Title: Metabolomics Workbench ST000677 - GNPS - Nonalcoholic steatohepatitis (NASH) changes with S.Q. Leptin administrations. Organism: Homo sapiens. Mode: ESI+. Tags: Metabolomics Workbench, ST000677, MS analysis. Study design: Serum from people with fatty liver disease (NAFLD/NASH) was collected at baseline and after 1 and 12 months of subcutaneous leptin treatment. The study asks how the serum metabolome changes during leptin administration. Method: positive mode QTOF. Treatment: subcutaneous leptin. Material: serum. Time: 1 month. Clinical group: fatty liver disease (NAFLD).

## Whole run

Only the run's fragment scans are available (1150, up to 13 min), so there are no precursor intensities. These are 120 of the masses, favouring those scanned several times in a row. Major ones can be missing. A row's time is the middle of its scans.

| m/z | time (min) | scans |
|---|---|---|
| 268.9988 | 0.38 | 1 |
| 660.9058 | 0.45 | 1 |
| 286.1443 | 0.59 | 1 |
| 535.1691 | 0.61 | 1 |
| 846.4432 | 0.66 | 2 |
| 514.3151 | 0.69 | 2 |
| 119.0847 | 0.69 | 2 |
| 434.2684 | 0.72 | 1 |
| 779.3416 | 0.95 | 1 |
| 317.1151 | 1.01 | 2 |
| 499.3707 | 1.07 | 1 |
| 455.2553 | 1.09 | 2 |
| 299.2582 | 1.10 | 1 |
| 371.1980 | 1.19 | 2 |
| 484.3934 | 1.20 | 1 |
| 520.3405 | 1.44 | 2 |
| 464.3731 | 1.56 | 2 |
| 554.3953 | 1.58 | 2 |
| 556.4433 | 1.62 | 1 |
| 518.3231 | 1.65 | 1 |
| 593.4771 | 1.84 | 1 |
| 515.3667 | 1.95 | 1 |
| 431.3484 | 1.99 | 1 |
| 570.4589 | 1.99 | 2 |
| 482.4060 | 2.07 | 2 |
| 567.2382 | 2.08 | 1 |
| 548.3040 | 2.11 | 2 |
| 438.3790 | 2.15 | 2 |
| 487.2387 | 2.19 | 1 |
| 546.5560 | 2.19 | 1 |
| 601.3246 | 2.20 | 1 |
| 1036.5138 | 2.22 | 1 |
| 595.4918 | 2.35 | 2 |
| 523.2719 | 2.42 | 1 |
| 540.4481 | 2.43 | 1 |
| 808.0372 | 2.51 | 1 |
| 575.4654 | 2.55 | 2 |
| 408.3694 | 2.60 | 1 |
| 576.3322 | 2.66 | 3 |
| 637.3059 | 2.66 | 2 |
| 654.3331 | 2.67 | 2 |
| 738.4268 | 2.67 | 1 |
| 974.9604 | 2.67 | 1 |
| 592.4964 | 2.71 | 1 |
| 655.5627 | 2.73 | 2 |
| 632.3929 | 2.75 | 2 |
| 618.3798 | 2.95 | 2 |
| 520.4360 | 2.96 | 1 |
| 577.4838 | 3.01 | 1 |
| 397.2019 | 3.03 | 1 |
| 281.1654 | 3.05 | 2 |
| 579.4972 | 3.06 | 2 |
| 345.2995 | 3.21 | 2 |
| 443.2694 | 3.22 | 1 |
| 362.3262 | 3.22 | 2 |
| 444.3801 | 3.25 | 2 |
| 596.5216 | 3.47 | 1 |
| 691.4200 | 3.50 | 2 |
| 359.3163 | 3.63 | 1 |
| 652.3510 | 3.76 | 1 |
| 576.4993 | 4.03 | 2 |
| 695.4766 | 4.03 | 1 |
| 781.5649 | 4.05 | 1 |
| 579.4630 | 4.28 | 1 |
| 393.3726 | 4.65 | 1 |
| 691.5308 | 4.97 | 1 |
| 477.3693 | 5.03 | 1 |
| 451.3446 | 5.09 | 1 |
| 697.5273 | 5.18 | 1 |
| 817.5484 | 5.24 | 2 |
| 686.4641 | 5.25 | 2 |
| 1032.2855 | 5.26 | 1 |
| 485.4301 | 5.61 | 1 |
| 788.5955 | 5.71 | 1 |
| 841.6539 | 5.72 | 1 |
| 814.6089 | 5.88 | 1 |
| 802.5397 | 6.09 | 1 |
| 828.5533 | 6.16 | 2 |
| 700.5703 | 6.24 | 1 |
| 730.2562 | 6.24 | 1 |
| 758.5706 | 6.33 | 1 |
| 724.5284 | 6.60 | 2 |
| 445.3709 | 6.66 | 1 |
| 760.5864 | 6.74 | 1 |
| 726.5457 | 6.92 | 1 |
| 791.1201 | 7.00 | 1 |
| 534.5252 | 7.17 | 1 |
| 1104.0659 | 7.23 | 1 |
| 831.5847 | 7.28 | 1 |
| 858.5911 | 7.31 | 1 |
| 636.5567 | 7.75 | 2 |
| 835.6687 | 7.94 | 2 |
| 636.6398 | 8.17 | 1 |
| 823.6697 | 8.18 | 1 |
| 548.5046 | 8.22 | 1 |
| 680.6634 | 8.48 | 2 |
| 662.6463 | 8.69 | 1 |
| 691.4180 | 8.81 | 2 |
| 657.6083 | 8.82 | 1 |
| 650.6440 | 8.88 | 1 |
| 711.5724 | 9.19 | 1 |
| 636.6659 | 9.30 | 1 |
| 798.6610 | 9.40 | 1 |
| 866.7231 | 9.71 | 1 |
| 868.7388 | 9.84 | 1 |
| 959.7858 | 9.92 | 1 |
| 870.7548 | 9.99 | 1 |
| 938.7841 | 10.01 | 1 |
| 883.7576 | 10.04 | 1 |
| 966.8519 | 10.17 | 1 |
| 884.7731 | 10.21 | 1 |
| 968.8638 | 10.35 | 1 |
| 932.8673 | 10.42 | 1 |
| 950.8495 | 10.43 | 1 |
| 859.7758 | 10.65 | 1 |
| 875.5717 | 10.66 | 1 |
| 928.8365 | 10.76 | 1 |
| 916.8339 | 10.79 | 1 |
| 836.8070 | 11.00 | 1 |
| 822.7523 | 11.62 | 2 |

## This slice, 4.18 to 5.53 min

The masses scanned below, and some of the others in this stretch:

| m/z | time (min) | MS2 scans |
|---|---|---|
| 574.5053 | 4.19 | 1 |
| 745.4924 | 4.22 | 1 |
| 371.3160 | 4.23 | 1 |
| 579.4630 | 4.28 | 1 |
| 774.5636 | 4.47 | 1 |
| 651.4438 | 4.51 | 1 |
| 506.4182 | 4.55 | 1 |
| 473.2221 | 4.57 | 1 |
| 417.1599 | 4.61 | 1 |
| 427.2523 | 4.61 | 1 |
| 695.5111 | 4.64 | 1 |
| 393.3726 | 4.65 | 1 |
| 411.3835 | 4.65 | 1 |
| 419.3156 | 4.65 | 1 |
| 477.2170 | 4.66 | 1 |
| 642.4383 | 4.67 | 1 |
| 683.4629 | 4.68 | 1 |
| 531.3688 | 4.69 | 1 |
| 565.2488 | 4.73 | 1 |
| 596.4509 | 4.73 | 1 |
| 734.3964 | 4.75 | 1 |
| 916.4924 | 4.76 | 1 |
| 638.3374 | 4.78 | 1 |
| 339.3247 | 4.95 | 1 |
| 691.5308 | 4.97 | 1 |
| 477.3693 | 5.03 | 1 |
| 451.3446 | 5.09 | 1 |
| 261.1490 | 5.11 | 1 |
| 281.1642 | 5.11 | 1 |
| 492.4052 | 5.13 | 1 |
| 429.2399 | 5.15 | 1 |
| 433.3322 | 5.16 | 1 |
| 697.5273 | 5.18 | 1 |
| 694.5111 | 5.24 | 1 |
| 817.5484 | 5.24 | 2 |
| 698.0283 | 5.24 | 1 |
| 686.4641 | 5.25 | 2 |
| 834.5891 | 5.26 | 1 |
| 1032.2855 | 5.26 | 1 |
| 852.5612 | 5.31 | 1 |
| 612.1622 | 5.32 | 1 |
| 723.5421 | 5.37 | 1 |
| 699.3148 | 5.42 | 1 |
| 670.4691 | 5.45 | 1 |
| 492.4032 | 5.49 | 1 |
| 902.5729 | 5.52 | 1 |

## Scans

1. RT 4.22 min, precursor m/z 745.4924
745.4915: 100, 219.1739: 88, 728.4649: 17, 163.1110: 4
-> [M+NH4]+ of C44H61N3O6; best candidate, uncertain: CC(C)(C)c1cc(Cn2c(=O)n(Cc3cc(C(C)(C)C)c(O)c(C(C)(C)C)c3)c(=O)n(Cc3cc(C(C)(C)C)c(O)c(C(C)(C)C)c3)c2=O)ccc1O. Likely class: Benzene and substituted derivatives.
Chance of each structure for C44H61N3O6 [M+NH4]+:
  CC(C)(C)c1cc(Cn2c(=O)n(Cc3cc(C(C)(C)C)c(O)c(C(C)(C)C)c3)c(=O)n(Cc3cc(C(C)(C)C)c(O)c(C(C)(C)C)c3)c2=O)ccc1O, p=0.67
  not listed, p=0.33
Peaks:
  163.1110 = C11H15O+
  219.1739 = C15H23O+
  728.4649 = C44H62N3O6+ loss of NH3
  745.4915 = C44H65N4O6+ precursor

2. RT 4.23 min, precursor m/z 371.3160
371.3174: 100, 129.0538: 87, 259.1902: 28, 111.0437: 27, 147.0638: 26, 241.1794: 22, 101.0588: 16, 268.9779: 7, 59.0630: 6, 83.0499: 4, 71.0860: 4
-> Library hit: Di(2-ethylhexyl) adipate; C22H42O4; [M+H]+; CCCCC(CC)COC(=O)CCCCC(=O)OCC(CC)CCCC. (Lipids and lipid-like molecules / Fatty Acyls).
Peaks:
  71.0860 = C5H11+
  83.0499 = C5H7O+
  101.0588 = C5H9O2+
  111.0437 = C6H7O2+
  129.0538 = C6H9O3+
  241.1794 = C14H25O3+ (*C(=O)CCCCC(=O)OCC(CC)CCCC)
  259.1902 = C14H27O4+ (*OC(=O)CCCCC(=O)OCC(CC)CCCC)
  371.3174 = C22H43O4+ precursor

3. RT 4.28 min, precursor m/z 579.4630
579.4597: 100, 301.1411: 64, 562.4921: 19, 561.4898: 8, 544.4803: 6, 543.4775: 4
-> Candidate ion formulas, none certain: C35H63O6+, score 0.11.

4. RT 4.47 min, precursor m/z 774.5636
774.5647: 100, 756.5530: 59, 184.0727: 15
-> Probably PC 34:2;O, C42H80NO9P, as [M+H]+.
Peaks:
  184.0727 = C5H15NO4P+
  756.5530 = C42H79NO8P+ loss of H2O
  774.5647 = C42H81NO9P+ precursor

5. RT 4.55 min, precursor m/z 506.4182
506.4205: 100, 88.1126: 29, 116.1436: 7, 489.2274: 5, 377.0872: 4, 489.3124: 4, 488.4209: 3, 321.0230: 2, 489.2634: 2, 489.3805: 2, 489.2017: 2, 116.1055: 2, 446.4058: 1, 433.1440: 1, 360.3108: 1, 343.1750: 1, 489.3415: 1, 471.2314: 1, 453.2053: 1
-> By mass alone: 116.1436 C7H18N+, 88.1126 C5H14N+. Candidate ion formulas, none certain: C31H56NO4+, score 0.08.

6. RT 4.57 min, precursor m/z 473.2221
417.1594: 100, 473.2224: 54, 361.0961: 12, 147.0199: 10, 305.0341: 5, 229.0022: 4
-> Precursor loses C4H8 to 417.1594. Candidate ion formulas, none certain: C23H39O6P2+, score 0.26.

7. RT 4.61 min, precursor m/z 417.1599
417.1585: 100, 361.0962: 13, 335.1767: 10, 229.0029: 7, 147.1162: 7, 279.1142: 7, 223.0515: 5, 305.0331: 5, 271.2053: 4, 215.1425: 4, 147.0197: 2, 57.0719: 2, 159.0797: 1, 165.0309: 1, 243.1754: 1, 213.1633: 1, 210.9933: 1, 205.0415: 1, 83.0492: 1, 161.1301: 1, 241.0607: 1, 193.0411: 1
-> Likely CC(C)(C)c1ccc(OP2OCC3(COP(O)OC3)CO2)c(C(C)(C)C)c1 (C19H30O6P2, [M+H]+). Likely class: Benzene and substituted derivatives.
Chance of each structure for C19H30O6P2 [M+H]+:
  CC(C)(C)c1ccc(OP2OCC3(COP(O)OC3)CO2)c(C(C)(C)C)c1, p=0.79
  not listed, p=0.21
Peaks:
  83.0492 = C5H7O+
  147.0197 = C5H8O3P+
  147.1162 = C11H15+
  159.0797 = C11H11O+
  213.1633 = C16H21+
  215.1425 = C15H19O+
  223.0515 = C11H12O3P+
  229.0029 = C5H11O6P2+ (*OP1OCC2(COP(O)OC2)CO1)
  243.1754 = C17H23O+
  279.1142 = C15H20O3P+
  305.0331 = C11H15O6P2+
  335.1767 = C19H28O3P+ loss of H3O3P
  361.0962 = C15H23O6P2+ loss of C4H8
  417.1585 = C19H31O6P2+ precursor

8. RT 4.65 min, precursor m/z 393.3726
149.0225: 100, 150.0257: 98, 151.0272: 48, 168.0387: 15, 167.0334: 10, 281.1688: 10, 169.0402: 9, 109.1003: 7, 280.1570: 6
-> Best ion formula, uncertain: C26H49O2+. This ion alone may not settle the call. Some main peaks are unassigned, so the spectrum may be mixed.

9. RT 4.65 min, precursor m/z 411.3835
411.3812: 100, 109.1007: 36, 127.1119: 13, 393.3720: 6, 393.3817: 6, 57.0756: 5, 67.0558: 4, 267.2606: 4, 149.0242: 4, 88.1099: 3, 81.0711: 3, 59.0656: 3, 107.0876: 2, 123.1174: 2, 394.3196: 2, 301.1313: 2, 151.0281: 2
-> The ion is C26H51O3+. Likely class: Fatty Acyls. This scan alone may not settle the call.
Peaks:
  109.1007 = C8H13+
  123.1174 = C9H15+
  127.1119 = C8H15O+
  393.3720 = C26H49O2+ loss of H2O
  411.3812 = C26H51O3+ precursor

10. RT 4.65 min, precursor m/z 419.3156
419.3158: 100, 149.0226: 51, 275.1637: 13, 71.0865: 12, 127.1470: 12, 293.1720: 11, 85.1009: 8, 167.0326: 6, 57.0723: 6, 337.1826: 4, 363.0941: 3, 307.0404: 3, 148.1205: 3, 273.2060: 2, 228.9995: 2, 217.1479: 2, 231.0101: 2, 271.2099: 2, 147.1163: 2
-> Best ion formula, uncertain: C26H43O4+. This ion alone may not settle the call.
Peaks:
  85.1009 = C6H13+
  127.1470 = C9H19+
  147.1163 = C11H15+
  149.0226 = C8H5O3+
  167.0326 = C8H7O4+
  273.2060 = C15H29O4+
  275.1637 = C17H23O3+
  419.3158 = C26H43O4+ precursor

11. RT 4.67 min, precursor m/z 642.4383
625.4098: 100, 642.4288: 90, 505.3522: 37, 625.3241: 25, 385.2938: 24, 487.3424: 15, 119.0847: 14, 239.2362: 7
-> Precursor loses NH3 to 625.4098. Candidate ion formulas, none certain: C38H60NO7+, score 0.76. The first would be C38H56O7 as [M+NH4]+. Assuming C38H60NO7+: fragment formulas: 625.4098 C38H57O7+, 505.3522 C30H49O6+, 487.3424 C30H47O5+, 385.2938 C22H41O5+, 239.2362 C16H31O+, 119.0847 C9H11+.

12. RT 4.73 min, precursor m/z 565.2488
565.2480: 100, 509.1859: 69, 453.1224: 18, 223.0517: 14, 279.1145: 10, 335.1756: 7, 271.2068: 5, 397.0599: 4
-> Best ion formula, uncertain: C29H43O7P2+.
Peaks:
  223.0517 = C11H12O3P+
  271.2068 = C19H27O+
  279.1145 = C15H20O3P+
  397.0599 = C17H19O7P2+
  453.1224 = C21H27O7P2+
  509.1859 = C25H35O7P2+ loss of C4H8
  565.2480 = C29H43O7P2+ precursor

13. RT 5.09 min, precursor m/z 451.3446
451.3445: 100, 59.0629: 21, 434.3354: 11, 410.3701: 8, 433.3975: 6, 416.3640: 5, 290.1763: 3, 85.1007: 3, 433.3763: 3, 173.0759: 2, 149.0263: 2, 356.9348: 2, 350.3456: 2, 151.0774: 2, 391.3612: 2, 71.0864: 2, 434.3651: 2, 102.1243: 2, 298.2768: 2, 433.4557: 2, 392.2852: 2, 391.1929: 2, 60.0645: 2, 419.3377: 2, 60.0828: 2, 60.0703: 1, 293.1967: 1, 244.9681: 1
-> By mass alone: 85.1007 C6H13+, 71.0864 C5H11+.

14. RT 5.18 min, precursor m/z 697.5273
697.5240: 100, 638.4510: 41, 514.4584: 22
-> Lipid SM 32:1;O2 (C37H75N2O6P, [M+Na]+); chains and positions are not fixed.
Peaks:
  638.4510 = C34H66NNaO6P+ loss of C3H9N
  697.5240 = C37H75N2NaO6P+ precursor

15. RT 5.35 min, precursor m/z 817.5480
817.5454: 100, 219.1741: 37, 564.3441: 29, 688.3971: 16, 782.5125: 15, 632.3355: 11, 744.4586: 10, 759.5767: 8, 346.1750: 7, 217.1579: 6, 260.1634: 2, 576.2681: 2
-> C48H73N4O7+; most likely C48H69N3O7 as [M+NH4]+. No structure assigned. Likely class: Benzene and substituted derivatives.
Chance of each structure for C48H69N3O7 [M+NH4]+:
  CC(C)(C)c1cc(Cn2c(=O)n(Cc3cc(C(C)(C)C)c(O)c(C(C)(C)C)c3)c(=O)n(C(O)c3cc(C(C)(C)C)c(O)c(C(C)(C)C)c3)c2=O)cc(C(C)(C)C)c1O (in silico), p=0.12
  CC(C)(C)c1cc(Cn2c(=O)n(Cc3cc(C(C)(C)C)c(O)c(C(C)(C)C)c3)c(=O)n(Cc3cc(C(C)(C)C)c(O)c(C(C)(C)CO)c3)c2=O)cc(C(C)(C)C)c1O (in silico), p=0.04
  not listed, p=0.84
Peaks:
  217.1579 = C15H21O+
  219.1741 = C15H23O+
  260.1634 = C16H22NO2+
  346.1750 = C18H24N3O4+
  564.3441 = C33H46N3O5+
  576.2681 = C32H38N3O7+
  632.3355 = C36H46N3O7+
  688.3971 = C40H54N3O7+
  744.4586 = C44H62N3O7+ loss of C4H11N
  782.5125 = C48H68N3O6+ loss of H2O + NH3
  817.5454 = C48H73N4O7+ precursor

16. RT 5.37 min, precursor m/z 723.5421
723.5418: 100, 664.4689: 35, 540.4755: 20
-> Tentatively the lipid SM 34:2;O2 (C39H77N2O6P, [M+Na]+).
Peaks:
  664.4689 = C36H68NNaO6P+ loss of C3H9N
  723.5418 = C39H77N2NaO6P+ precursor

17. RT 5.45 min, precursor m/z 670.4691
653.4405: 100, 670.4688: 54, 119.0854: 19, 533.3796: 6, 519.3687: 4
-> C40H64NO7+; most likely C40H60O7 as [M+NH4]+. No structure assigned.
Peaks:
  119.0854 = C9H11+
  519.3687 = C31H51O6+
  533.3796 = C32H53O6+
  653.4405 = C40H61O7+ loss of NH3
  670.4688 = C40H64NO7+ precursor

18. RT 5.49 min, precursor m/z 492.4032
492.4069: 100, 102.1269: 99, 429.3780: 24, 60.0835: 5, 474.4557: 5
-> By mass alone: 102.1269 C6H16N+. Candidate ion formulas, none certain: C30H54NO4+, score 0.24.

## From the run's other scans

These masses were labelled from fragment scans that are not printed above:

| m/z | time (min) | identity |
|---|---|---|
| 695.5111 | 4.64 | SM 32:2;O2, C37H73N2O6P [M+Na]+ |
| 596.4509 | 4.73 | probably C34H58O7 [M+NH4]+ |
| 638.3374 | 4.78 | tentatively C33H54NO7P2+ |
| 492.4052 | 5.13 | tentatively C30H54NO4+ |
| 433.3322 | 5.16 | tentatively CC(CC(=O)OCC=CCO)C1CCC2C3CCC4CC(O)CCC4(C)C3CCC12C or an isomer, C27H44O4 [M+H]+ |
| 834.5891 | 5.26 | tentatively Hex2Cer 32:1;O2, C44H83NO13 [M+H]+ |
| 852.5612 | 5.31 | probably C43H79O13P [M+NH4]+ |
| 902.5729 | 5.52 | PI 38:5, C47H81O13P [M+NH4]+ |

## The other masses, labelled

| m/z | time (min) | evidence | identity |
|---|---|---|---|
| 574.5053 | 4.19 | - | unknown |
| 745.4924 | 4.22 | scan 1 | tentatively CC(C)(C)c1cc(Cn2c(=O)n(Cc3cc(C(C)(C)C)c(O)c(C(C)(C)C)c3)c(=O)n(Cc3cc(C(C)(C)C)c(O)c(C(C)(C)C)c3)c2=O)ccc1O, C44H61N3O6 [M+NH4]+, usually a lab contaminant |
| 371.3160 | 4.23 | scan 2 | putatively Di(2-ethylhexyl) adipate, C22H42O4 [M+H]+, usually a lab contaminant |
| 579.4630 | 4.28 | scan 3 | unknown |
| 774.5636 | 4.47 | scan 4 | likely PC 34:2;O, C42H80NO9P [M+H]+ |
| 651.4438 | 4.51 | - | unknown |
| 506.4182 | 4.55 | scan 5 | unknown |
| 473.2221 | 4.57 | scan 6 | unknown |
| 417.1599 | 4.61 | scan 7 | likely CC(C)(C)c1ccc(OP2OCC3(COP(O)OC3)CO2)c(C(C)(C)C)c1, C19H30O6P2 [M+H]+, usually a lab contaminant |
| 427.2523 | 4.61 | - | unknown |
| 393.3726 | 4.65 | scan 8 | tentatively C26H49O2+ (the spectrum may be mixed) |
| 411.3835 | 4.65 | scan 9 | probably C26H51O3+ |
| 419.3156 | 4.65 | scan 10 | tentatively C26H43O4+ |
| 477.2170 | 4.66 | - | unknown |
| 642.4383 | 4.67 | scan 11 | unknown |
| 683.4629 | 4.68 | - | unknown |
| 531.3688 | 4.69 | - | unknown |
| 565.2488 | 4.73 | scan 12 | tentatively C29H43O7P2+ |
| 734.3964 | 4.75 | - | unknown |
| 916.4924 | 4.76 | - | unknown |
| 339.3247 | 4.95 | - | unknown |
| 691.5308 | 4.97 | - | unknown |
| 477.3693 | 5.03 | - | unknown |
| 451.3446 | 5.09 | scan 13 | unknown |
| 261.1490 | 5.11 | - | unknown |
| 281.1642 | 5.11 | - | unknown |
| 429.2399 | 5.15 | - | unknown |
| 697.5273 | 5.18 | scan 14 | SM 32:1;O2, C37H75N2O6P [M+Na]+ |
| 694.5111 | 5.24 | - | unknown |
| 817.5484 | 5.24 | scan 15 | probably C48H69N3O7 [M+NH4]+ |
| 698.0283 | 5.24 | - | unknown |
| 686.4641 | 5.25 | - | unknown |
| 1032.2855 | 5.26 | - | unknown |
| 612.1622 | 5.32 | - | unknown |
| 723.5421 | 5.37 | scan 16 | tentatively SM 34:2;O2, C39H77N2O6P [M+Na]+ |
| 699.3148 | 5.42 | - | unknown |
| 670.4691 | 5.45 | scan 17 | probably C40H60O7 [M+NH4]+ |
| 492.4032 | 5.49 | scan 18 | unknown |